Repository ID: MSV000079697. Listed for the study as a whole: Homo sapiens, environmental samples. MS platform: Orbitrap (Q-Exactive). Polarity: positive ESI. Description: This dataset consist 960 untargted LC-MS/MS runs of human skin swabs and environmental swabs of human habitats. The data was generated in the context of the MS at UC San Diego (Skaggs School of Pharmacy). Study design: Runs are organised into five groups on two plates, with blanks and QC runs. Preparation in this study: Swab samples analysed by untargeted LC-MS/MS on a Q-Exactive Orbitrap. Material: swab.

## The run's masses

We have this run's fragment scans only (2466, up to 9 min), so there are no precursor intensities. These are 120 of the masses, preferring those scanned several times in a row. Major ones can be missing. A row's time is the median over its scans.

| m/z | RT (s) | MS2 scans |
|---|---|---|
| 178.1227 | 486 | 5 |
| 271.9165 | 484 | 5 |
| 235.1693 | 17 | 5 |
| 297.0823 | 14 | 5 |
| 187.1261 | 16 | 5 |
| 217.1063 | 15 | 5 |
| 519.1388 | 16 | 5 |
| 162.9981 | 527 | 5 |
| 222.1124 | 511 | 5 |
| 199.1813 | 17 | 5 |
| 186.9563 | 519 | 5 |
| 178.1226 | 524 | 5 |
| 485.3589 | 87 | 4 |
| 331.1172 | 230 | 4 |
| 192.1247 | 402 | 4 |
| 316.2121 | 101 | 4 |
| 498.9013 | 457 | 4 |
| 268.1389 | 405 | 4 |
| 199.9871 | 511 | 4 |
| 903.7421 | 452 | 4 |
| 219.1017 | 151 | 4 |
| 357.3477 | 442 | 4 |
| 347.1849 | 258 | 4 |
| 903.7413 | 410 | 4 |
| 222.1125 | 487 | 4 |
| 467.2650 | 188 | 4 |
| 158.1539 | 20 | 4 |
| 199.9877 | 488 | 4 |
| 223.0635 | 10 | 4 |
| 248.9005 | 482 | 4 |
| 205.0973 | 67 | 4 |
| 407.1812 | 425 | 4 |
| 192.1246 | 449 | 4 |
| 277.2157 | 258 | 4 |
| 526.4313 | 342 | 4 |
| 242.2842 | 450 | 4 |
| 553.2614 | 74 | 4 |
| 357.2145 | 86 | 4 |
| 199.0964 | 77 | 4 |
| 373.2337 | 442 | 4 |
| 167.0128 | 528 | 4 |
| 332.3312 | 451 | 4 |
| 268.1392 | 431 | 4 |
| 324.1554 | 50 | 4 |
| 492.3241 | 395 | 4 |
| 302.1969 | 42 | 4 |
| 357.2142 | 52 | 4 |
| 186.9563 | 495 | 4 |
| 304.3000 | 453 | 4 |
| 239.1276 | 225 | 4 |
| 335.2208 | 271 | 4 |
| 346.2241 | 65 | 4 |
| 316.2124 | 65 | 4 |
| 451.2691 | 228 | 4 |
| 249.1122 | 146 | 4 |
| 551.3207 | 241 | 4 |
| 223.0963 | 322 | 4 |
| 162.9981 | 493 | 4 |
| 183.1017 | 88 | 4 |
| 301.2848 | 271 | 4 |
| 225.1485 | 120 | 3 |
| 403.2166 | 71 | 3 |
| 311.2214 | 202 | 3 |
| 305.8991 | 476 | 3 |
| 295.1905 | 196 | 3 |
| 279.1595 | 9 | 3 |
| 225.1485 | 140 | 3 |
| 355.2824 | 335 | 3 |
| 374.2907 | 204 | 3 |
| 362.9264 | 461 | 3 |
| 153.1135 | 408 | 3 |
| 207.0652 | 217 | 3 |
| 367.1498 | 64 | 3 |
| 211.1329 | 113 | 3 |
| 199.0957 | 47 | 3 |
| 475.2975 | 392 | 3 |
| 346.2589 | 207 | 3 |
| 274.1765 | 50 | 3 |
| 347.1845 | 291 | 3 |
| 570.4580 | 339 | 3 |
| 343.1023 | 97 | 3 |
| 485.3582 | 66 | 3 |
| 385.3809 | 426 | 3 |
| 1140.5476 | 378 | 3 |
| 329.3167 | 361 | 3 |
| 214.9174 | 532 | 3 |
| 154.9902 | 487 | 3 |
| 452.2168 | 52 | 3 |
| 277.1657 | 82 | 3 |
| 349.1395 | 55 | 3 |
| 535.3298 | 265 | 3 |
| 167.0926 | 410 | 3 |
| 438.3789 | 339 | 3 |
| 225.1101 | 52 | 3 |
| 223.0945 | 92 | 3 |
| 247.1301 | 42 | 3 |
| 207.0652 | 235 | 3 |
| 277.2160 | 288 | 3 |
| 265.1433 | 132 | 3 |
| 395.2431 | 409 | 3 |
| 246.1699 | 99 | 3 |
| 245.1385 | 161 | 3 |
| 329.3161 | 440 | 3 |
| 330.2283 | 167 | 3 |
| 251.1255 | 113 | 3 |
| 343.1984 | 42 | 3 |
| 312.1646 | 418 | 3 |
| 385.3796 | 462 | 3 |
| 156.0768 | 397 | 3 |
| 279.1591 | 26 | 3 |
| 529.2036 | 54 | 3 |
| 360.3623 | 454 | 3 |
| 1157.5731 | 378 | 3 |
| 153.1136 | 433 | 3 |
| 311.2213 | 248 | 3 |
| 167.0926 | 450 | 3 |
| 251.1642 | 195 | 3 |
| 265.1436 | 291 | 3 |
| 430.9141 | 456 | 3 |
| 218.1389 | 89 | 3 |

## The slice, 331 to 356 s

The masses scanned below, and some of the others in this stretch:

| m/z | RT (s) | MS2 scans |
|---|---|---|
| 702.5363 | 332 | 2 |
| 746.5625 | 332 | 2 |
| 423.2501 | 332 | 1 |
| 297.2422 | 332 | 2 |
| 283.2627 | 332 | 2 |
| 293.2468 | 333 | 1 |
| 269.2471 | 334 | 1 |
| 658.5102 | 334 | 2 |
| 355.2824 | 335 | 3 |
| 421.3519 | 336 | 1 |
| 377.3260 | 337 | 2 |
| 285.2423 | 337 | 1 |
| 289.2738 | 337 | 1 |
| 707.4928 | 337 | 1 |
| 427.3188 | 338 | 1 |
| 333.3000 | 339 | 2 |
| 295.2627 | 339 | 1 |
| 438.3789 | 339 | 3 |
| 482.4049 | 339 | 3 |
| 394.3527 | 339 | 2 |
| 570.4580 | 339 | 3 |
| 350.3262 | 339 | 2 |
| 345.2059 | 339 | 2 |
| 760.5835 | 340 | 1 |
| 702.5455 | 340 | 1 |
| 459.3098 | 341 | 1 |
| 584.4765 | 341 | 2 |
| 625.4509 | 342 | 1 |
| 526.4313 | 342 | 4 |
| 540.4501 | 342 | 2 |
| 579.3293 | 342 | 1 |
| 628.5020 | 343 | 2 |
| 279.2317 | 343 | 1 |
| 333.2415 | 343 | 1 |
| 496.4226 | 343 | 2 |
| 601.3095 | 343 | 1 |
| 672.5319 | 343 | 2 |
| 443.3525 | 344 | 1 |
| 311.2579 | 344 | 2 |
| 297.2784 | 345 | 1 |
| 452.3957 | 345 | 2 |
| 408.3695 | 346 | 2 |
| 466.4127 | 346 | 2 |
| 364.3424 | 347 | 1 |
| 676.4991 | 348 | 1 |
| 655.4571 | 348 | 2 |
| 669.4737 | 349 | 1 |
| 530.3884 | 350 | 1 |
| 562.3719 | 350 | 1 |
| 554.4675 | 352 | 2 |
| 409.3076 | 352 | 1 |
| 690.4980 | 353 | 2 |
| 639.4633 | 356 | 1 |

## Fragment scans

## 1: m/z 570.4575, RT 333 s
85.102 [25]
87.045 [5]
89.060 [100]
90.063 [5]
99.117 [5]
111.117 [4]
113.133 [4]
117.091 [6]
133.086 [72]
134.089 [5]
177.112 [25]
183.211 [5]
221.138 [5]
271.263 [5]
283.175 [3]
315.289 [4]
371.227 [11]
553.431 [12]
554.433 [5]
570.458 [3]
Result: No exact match. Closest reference: Polidocanol, CCCCCCCCCCCCOCCOCCOCCOCCOCCOCCOCCOCCOCCO ([M+NH4]+ 600.4681), shifted by -30.0106 (-CH2O). So [M+NH4]+ of C29H60O9. The link is tentative.
Fragment ions:
- 85.102 = C6H13+
- 87.045 = C4H7O2+
- 89.060 = C4H9O2+
- 99.117 = C7H15+
- 111.117 = C8H15+
- 113.133 = C8H17+
- 117.091 = C6H13O2+
- 177.112 = C8H17O4+
- 183.211 = C13H27+
- 221.138 = C10H21O5+
- 271.263 = C17H35O2+
- 283.175 = C12H27O7+
- 371.227 = C16H35O9+
- 553.431 = C29H61O9+ loss of NH3
- 570.458 = precursor

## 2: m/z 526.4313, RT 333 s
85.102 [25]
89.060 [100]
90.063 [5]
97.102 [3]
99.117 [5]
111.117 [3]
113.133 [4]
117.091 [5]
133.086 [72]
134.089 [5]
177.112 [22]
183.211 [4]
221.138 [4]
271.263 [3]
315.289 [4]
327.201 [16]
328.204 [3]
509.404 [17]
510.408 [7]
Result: C27H60NO8+; most likely C27H56O8 as [M+NH4]+. No structure assigned.
Fragment ions:
- 85.102 = C6H13+
- 99.117 = C7H15+
- 117.091 = C6H13O2+
- 183.211 = C13H27+
- 327.201 = C14H31O8+
- 509.404 = C27H57O8+ loss of NH3
Possible structures for C27H56O8 [M+NH4]+ (probability):
- CCCCCCCCCCCCCOCCOCCOCCOCCOCCOCCOCCO, p=0.19
- CCCCCCCCCCCC(C)OCCOCCOCCOCCOCCOCCOCCO (in silico), p=0.10
- something else, p=0.71

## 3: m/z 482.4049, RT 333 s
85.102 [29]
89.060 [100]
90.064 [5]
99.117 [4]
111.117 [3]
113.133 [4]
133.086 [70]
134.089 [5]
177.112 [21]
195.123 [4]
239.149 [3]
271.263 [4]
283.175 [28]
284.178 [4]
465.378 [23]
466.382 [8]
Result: C25H56NO7+; most likely C25H52O7 as [M+NH4]+. No structure assigned. Likely class: Organooxygen compounds.
Fragment ions:
- 85.102 = C6H13+
- 99.117 = C7H15+
- 195.123 = C8H19O5+
- 283.175 = C12H27O7+
- 465.378 = C25H53O7+ loss of NH3

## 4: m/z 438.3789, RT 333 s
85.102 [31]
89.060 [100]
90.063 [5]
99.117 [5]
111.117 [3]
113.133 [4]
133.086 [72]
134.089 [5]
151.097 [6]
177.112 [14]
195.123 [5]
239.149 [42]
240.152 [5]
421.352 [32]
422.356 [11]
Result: C23H52NO6+; most likely C23H48O6 as [M+NH4]+. No structure assigned. Likely class: Organooxygen compounds.
Fragment ions:
- 85.102 = C6H13+
- 99.117 = C7H15+
- 151.097 = C6H15O4+
- 195.123 = C8H19O5+
- 239.149 = C10H23O6+
- 421.352 = C23H49O6+ loss of NH3

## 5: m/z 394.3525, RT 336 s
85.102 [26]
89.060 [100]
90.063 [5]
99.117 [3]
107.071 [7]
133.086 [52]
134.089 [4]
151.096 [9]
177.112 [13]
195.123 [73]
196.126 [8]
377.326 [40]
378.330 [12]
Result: C21H48NO5+; most likely C21H44O5 as [M+NH4]+. No structure assigned. Likely class: Organooxygen compounds.
Fragment ions:
- 85.102 = C6H13+
- 107.071 = C4H11O3+
- 151.096 = C6H15O4+
- 195.123 = C8H19O5+
- 377.326 = C21H45O5+ loss of NH3

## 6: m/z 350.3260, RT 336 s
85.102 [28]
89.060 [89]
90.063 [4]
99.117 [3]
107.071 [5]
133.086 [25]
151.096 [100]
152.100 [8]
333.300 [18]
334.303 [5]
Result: [M+NH4]+ of C19H40O4; a weak lead is 2-[2-(2-tridecoxyethoxy)ethoxy]ethanol, CCCCCCCCCCCCCOCCOCCOCCO or something close to it. Likely class: Organooxygen compounds.
Fragment ions:
- 85.102 = C6H13+
- 107.071 = C4H11O3+
- 151.096 = C6H15O4+
- 333.300 = C19H41O4+ loss of NH3

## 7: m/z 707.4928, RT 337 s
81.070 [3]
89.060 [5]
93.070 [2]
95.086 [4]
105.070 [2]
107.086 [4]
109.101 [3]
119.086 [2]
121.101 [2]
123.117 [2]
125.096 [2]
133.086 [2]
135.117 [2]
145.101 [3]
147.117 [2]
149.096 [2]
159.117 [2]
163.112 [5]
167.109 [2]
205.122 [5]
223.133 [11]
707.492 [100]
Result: Best ion formula, uncertain: C35H72NaO12+. This ion alone may not settle the call.
Fragment ions:
- 81.070 = C6H9+
- 89.060 = C4H9O2+
- 93.070 = C7H9+
- 95.086 = C7H11+
- 105.070 = C8H9+
- 107.086 = C8H11+
- 109.101 = C8H13+
- 119.086 = C9H11+
- 123.117 = C9H15+
- 135.117 = C10H15+
- 145.101 = C11H13+
- 147.117 = C11H15+
- 149.096 = C10H13O+
- 159.117 = C12H15+
- 163.112 = C11H15O+
- 205.122 = C13H17O2+
- 223.133 = C13H19O3+
- 707.492 = precursor

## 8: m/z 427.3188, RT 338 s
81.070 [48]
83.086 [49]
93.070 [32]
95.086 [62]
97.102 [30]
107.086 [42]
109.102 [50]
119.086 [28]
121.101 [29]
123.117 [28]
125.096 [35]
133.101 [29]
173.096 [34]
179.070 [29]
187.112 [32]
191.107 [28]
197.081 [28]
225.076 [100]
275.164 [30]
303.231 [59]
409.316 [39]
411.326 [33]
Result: Low-mass fragments fit 123.117 C9H15+, 119.086 C9H11+, 109.102 C8H13+, 107.086 C8H11+, 97.102 C7H13+, 95.086 C7H11+, 93.070 C7H9+, 83.086 C6H11+, 81.070 C6H9+.

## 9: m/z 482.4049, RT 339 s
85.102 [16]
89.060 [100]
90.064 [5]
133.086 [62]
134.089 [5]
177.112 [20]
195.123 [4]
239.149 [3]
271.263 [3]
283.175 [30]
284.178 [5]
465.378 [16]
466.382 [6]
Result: C25H56NO7+; most likely C25H52O7 as [M+NH4]+. No structure assigned. Likely class: Organooxygen compounds.
Fragment ions:
- 85.102 = C6H13+
- 283.175 = C12H27O7+
- 465.378 = C25H53O7+ loss of NH3
Possible structures for C25H52O7 [M+NH4]+ (probability):
- CCCCCCCCCCCCCOCCOCCOCCOCCOCCOCCO, p=0.27
- CCCCCCCCCCCC(C)OCCOCCOCCOCCOCCOCCO (in silico), p=0.08
- something else, p=0.65

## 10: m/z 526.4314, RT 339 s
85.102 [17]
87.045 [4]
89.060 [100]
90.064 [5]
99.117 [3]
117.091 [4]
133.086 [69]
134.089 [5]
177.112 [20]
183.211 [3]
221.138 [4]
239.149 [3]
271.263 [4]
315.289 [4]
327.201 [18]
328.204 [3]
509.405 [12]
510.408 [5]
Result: C27H60NO8+; most likely C27H56O8 as [M+NH4]+. No structure assigned. Likely class: Organooxygen compounds.
Fragment ions:
- 85.102 = C6H13+
- 327.201 = C14H31O8+
- 509.405 = C27H57O8+ loss of NH3
Possible structures for C27H56O8 [M+NH4]+ (probability):
- CCCCCCCCCCCCCOCCOCCOCCOCCOCCOCCOCCO, p=0.19
- CCCCCCCCCCCC(C)OCCOCCOCCOCCOCCOCCOCCO (in silico), p=0.10
- something else, p=0.71

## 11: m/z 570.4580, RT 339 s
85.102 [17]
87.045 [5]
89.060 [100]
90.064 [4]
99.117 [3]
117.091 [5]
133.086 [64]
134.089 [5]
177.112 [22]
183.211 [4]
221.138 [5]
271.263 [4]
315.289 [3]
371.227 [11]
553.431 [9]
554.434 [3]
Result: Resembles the [M+NH4]+ spectrum of Polidocanol (CCCCCCCCCCCCOCCOCCOCCOCCOCCOCCOCCOCCOCCO, m/z 600.4681); the precursor differs by -CH2O. Ion C29H64NO9+, neutral C29H60O9. The scaffold is a hypothesis.
Fragment ions:
- 85.102 = C6H13+
- 87.045 = C4H7O2+
- 89.060 = C4H9O2+
- 99.117 = C7H15+
- 117.091 = C6H13O2+
- 177.112 = C8H17O4+
- 183.211 = C13H27+
- 221.138 = C10H21O5+
- 271.263 = C17H35O2+
- 371.227 = C16H35O9+
- 553.431 = C29H61O9+ loss of NH3

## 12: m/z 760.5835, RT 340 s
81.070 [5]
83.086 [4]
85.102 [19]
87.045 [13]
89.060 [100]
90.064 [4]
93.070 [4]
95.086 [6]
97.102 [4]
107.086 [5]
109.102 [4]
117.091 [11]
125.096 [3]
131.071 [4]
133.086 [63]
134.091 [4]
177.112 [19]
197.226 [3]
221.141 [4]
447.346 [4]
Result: Low-mass fragments fit 117.091 C6H13O2+, 95.086 C7H11+, 89.060 C4H9O2+, 87.045 C4H7O2+, 85.102 C6H13+. Commonly read as 89.060 (polyethylene glycol unit), though other structures fit.

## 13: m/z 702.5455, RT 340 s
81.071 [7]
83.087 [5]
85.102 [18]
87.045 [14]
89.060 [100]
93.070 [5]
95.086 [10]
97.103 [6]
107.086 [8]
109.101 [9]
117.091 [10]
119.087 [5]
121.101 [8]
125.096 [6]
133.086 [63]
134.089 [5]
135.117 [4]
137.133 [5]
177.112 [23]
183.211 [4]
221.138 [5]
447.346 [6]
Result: Low-mass fragments fit 117.091 C6H13O2+, 109.101 C8H13+, 107.086 C8H11+, 95.086 C7H11+, 89.060 C4H9O2+, 87.045 C4H7O2+, 85.102 C6H13+, 81.071 C6H9+. Commonly read as 89.060 (polyethylene glycol unit), though other structures fit.

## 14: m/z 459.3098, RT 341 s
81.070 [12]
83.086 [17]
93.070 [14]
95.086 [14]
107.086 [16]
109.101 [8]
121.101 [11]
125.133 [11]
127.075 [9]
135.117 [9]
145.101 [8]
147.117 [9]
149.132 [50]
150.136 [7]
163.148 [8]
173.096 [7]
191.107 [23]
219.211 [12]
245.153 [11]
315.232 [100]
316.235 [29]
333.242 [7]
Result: Comes out with scan 4, and the two masses fit one molecule, C23H48O6, as [M+NH4]+ there and [M+K]+ here. From this scan alone: [M+H]+ of C28H42O5; a weak lead is Chaxine B, CC(C)C(C)C=CC(C)C1CCC2C(=CC(=O)OC3(C)CCC(O)CC3=O)C(=O)CCC21C or something close to it. Likely class: Prenol lipids.
Fragment ions:
- 81.070 = C6H9+
- 83.086 = C6H11+
- 93.070 = C7H9+
- 95.086 = C7H11+
- 107.086 = C8H11+
- 109.101 = C8H13+
- 125.133 = C9H17+
- 127.075 = C7H11O2+
- 135.117 = C10H15+
- 145.101 = C11H13+
- 147.117 = C11H15+
- 149.132 = C11H17+
- 163.148 = C12H19+
- 173.096 = C12H13O+
- 191.107 = C12H15O2+
- 219.211 = C16H27+
- 245.153 = C16H21O2+
- 315.232 = C21H31O2+
- 333.242 = C21H33O3+
Possible structures for C28H42O5 [M+H]+ (probability):
- Chaxine B, CC(C)C(C)C=CC(C)C1CCC2C(=CC(=O)OC3(C)CCC(O)CC3=O)C(=O)CCC21C, p=0.41
- CC(C)C(C)C=CC(C)C1CCC2C(=CC(=O)OC3CCC(C)(O)C(=O)C3)C(=O)CCC21C, p=0.16
- something else, p=0.43

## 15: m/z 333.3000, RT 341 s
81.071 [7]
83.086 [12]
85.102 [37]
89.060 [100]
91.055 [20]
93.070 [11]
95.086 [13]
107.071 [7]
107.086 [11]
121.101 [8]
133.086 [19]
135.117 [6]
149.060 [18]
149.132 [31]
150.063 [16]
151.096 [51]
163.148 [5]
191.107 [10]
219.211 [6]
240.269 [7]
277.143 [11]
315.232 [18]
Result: Comes out with scan 6, and together they fit one molecule, C19H40O4, as [M+NH4]+ there and [M+H]+ here. The ion is then C19H41O4+.
Fragment ions:
- 81.071 = C6H9+
- 83.086 = C6H11+
- 85.102 = C6H13+
- 91.055 = C7H7+
- 93.070 = C7H9+
- 95.086 = C7H11+
- 107.071 = C4H11O3+
- 107.086 = C8H11+
- 135.117 = C10H15+
- 149.132 = C11H17+
- 151.096 = C6H15O4+
- 163.148 = C12H19+
- 219.211 = C16H27+
Possible structures for C19H40O4 [M+H]+ (probability):
- 2-[2-(2-tridecoxyethoxy)ethoxy]ethanol, CCCCCCCCCCCCCOCCOCCOCCO, p=0.44
- 2-[2-[2-(11-methyldodecoxy)ethoxy]ethoxy]ethanol, CC(C)CCCCCCCCCCOCCOCCOCCO, p=0.07
- CCC(C)CCCCCCCCCOCCOCCOCCO (in silico), p=0.03
- something else, p=0.46

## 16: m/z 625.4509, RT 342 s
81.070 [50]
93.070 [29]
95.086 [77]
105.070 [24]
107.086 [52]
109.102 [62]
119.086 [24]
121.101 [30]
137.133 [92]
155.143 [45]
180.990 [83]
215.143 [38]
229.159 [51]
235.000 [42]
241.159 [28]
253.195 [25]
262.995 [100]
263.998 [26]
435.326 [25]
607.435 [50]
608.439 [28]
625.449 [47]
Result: Best ion formula, uncertain: C32H65O11+. This ion alone may not settle the call.
Fragment ions:
- 81.070 = C6H9+
- 93.070 = C7H9+
- 95.086 = C7H11+
- 105.070 = C8H9+
- 107.086 = C8H11+
- 109.102 = C8H13+
- 119.086 = C9H11+
- 137.133 = C10H17+
- 155.143 = C10H19O+
- 215.143 = C15H19O+
- 229.159 = C16H21O+
- 241.159 = C17H21O+
- 253.195 = C19H25+
- 625.449 = precursor

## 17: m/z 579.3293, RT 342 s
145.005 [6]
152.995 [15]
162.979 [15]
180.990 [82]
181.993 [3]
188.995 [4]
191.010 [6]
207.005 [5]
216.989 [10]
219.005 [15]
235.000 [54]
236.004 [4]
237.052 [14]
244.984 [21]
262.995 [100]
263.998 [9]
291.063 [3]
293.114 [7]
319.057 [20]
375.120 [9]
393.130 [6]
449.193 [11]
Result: Best ion formula, uncertain: C28H52O10P+.
Fragment ions:
- 145.005 = C5H6O3P+
- 152.995 = C3H6O5P+
- 162.979 = C4H4O5P+
- 180.990 = C4H6O6P+
- 191.010 = C6H8O5P+
- 207.005 = C6H8O6P+
- 216.989 = C7H6O6P+
- 219.005 = C7H8O6P+
- 235.000 = C7H8O7P+
- 237.052 = C8H14O6P+
- 244.984 = C8H6O7P+
- 262.995 = C8H8O8P+
- 293.114 = C12H22O6P+
- 393.130 = C16H26O9P+
- 449.193 = C20H34O9P+

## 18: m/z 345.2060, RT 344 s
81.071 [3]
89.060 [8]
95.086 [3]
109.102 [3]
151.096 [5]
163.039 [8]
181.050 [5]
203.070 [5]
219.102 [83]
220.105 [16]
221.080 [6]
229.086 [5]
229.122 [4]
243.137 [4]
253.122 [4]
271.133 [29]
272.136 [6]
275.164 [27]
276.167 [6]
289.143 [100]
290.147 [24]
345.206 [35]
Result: C21H29O4+; most likely C21H28O4 as [M+H]+. No structure assigned.
Fragment ions:
- 151.096 = C6H15O4+
- 163.039 = C9H7O3+
- 181.050 = C9H9O4+
- 203.070 = C12H11O3+
- 219.102 = C13H15O3+
- 221.080 = C12H13O4+
- 229.086 = C14H13O3+
- 229.122 = C15H17O2+
- 243.137 = C16H19O2+
- 271.133 = C17H19O3+ loss of C4H10O
- 275.164 = C17H23O3+ loss of C4H6O
- 289.143 = C17H21O4+ loss of C4H8
- 345.206 = precursor
Possible structures for C21H28O4 [M+H]+ (probability):
- CC(C)=CCC1(C)C(O)=C(C(=O)C(C)C)C(=O)C2=C1OC(C)(C)C=C2, p=0.19
- something else, p=0.81

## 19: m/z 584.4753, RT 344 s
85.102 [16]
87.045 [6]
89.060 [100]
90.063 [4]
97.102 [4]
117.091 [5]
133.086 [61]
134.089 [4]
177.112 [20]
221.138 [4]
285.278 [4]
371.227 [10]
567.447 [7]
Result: [M+NH4]+ of C30H62O9; a weak lead is CCCCCCCCCCCCCCOCCOCCOCCOCCOCCOCCOCCOCCO or something close to it. Likely class: Organooxygen compounds.
Fragment ions:
- 85.102 = C6H13+
- 87.045 = C4H7O2+
- 89.060 = C4H9O2+
- 97.102 = C7H13+
- 117.091 = C6H13O2+
- 177.112 = C8H17O4+
- 285.278 = C18H37O2+
- 371.227 = C16H35O9+
- 567.447 = C30H63O9+ loss of NH3

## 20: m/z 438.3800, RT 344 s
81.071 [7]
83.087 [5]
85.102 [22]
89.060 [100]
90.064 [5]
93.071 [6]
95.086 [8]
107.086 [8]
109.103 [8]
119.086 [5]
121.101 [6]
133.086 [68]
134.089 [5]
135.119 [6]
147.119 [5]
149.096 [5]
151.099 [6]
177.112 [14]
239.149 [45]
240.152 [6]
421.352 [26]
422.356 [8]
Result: C23H52NO6+; most likely C23H48O6 as [M+NH4]+. No structure assigned. Likely class: Organooxygen compounds.
Fragment ions:
- 81.071 = C6H9+
- 85.102 = C6H13+
- 95.086 = C7H11+
- 107.086 = C8H11+
- 119.086 = C9H11+
- 149.096 = C10H13O+
- 239.149 = C10H23O6+
- 421.352 = C23H49O6+ loss of NH3

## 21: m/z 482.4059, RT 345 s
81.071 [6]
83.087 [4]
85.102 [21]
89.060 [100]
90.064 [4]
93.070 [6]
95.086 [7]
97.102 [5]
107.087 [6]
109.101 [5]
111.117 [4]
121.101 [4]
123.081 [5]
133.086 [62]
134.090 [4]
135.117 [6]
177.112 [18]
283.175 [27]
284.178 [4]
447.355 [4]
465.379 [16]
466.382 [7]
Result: C25H56NO7+; most likely C25H52O7 as [M+NH4]+. No structure assigned. Likely class: Organooxygen compounds.
Fragment ions:
- 81.071 = C6H9+
- 85.102 = C6H13+
- 93.070 = C7H9+
- 95.086 = C7H11+
- 97.102 = C7H13+
- 109.101 = C8H13+
- 111.117 = C8H15+
- 135.117 = C10H15+
- 283.175 = C12H27O7+
- 465.379 = C25H53O7+ loss of NH3

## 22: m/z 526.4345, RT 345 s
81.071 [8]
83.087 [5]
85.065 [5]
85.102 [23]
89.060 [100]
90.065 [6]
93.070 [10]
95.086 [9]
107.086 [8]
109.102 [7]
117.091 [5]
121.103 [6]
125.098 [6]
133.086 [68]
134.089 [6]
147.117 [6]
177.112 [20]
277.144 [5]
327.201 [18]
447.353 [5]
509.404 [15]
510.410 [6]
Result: C27H60NO8+; most likely C27H56O8 as [M+NH4]+. No structure assigned.
Fragment ions:
- 81.071 = C6H9+
- 85.065 = C5H9O+
- 85.102 = C6H13+
- 93.070 = C7H9+
- 95.086 = C7H11+
- 107.086 = C8H11+
- 109.102 = C8H13+
- 117.091 = C6H13O2+
- 147.117 = C11H15+
- 327.201 = C14H31O8+
- 509.404 = C27H57O8+ loss of NH3

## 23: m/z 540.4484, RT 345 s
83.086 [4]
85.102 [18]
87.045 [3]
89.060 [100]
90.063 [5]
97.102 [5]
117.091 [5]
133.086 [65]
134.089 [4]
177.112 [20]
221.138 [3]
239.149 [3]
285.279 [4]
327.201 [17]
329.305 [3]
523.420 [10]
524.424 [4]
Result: [M+NH4]+ of C28H58O8; a weak lead is CCCCCCCCCCCCCCOCCOCCOCCOCCOCCOCCOCCO or something close to it.
Fragment ions:
- 85.102 = C6H13+
- 97.102 = C7H13+
- 117.091 = C6H13O2+
- 285.279 = C18H37O2+
- 327.201 = C14H31O8+
- 523.420 = C28H59O8+ loss of NH3

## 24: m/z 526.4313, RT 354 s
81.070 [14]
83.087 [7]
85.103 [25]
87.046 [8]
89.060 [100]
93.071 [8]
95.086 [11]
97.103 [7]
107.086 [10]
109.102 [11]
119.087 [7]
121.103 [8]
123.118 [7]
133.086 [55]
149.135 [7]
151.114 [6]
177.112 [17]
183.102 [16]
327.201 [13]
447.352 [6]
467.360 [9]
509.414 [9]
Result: C27H60NO8+; most likely C27H56O8 as [M+NH4]+. No structure assigned. Likely class: Organooxygen compounds. This scan alone may not settle the call.
Fragment ions:
- 81.070 = C6H9+
- 95.086 = C7H11+
- 107.086 = C8H11+
- 109.102 = C8H13+
- 183.102 = C10H15O3+
- 327.201 = C14H31O8+
- 467.360 = C24H51O8+ loss of C3H9N

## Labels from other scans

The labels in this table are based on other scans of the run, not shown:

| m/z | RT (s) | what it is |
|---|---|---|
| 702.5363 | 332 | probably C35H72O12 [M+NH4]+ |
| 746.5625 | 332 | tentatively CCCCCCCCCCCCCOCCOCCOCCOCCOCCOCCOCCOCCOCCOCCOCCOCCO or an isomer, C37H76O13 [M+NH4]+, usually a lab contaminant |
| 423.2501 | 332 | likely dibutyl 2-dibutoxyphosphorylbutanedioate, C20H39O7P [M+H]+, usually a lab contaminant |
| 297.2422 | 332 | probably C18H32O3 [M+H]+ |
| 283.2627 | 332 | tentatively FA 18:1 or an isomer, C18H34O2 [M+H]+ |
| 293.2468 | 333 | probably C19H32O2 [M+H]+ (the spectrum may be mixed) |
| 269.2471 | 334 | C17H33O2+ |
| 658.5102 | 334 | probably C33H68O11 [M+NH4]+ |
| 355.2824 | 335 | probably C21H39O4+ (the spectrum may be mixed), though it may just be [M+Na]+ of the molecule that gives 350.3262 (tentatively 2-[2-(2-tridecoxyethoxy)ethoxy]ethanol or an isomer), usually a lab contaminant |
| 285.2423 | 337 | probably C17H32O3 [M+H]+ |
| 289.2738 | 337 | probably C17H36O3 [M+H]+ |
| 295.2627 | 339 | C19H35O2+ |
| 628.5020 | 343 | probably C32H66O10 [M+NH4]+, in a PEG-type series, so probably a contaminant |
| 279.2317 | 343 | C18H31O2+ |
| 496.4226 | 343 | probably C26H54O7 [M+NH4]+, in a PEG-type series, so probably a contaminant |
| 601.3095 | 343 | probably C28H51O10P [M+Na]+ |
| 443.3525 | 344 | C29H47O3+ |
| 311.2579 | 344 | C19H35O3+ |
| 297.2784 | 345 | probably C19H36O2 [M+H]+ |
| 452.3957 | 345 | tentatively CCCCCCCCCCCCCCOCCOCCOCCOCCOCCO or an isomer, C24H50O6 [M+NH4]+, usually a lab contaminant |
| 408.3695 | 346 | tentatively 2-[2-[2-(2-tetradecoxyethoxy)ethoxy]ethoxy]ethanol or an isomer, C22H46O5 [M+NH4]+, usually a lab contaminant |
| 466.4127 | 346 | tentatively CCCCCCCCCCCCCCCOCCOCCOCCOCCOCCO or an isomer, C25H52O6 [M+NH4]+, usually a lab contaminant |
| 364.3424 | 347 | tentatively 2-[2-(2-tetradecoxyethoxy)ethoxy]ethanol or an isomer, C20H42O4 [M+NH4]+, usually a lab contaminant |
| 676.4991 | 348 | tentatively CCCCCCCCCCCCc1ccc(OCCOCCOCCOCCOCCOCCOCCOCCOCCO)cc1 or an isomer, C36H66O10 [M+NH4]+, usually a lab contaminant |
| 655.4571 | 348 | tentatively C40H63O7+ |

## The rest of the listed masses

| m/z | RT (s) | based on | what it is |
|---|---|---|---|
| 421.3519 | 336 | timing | probably [M+H]+ of the molecule that gives 438.3789 (C23H48O6), in a PEG-type series, so probably a contaminant |
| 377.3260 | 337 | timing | probably [M+H]+ of the molecule that gives 394.3527 (C21H44O5), in a PEG-type series, so probably a contaminant |
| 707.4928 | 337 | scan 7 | tentatively C35H72NaO12+ |
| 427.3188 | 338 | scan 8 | not assigned |
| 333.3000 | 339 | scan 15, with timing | probably [M+H]+ of the molecule that gives 350.3262 (tentatively 2-[2-(2-tridecoxyethoxy)ethoxy]ethanol or an isomer), usually a lab contaminant |
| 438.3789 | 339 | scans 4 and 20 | probably C23H48O6 [M+NH4]+, in a PEG-type series, so probably a contaminant |
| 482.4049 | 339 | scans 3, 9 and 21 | probably C25H52O7 [M+NH4]+, in a PEG-type series, so probably a contaminant |
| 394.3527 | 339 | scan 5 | probably C21H44O5 [M+NH4]+, in a PEG-type series, so probably a contaminant |
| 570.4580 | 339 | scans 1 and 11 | probably C29H60O9 [M+NH4]+, in a PEG-type series, so probably a contaminant |
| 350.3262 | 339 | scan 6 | tentatively 2-[2-(2-tridecoxyethoxy)ethoxy]ethanol or an isomer, C19H40O4 [M+NH4]+, usually a lab contaminant |
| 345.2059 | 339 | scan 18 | probably C21H28O4 [M+H]+ |
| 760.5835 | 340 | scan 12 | not assigned |
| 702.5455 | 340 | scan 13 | not assigned |
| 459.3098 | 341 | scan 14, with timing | tentatively Chaxine B or an isomer, C28H42O5 [M+H]+, though it may just be [M+K]+ of the molecule that gives 438.3789 (C23H48O6) |
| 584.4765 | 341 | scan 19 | tentatively CCCCCCCCCCCCCCOCCOCCOCCOCCOCCOCCOCCOCCO or an isomer, C30H62O9 [M+NH4]+, usually a lab contaminant |
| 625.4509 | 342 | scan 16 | tentatively C32H65O11+ |
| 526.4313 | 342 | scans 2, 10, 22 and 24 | probably C27H56O8 [M+NH4]+, in a PEG-type series, so probably a contaminant |
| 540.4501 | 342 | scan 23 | tentatively CCCCCCCCCCCCCCOCCOCCOCCOCCOCCOCCOCCO or an isomer, C28H58O8 [M+NH4]+, usually a lab contaminant |
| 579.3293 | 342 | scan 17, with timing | probably [M+H]+ of the molecule that gives 601.3095 (C28H51O10P) |
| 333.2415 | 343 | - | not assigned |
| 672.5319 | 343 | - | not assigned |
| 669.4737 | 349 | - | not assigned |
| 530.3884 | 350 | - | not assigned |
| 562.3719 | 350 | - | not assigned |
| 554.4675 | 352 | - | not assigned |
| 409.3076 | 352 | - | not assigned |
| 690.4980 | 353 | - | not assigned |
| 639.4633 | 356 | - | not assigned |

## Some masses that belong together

- At 339 s, 2 masses probably come from one molecule, C23H48O6, in a PEG-type series, so probably a contaminant: 438.3789 [M+NH4]+ and 421.3519 [M+H]+.
- At 339 s, 2 masses probably come from one molecule, C21H44O5, in a PEG-type series, so probably a contaminant: 394.3527 [M+NH4]+ and 377.3260 [M+H]+.
- At 339 s, 2 masses probably come from one molecule, tentatively 2-[2-(2-tridecoxyethoxy)ethoxy]ethanol or an isomer (C19H40O4), usually a lab contaminant: 350.3262 [M+NH4]+ and 333.3000 [M+H]+.
- At 343 s, 2 masses probably come from one molecule, C28H51O10P: 601.3095 [M+Na]+ and 579.3293 [M+H]+.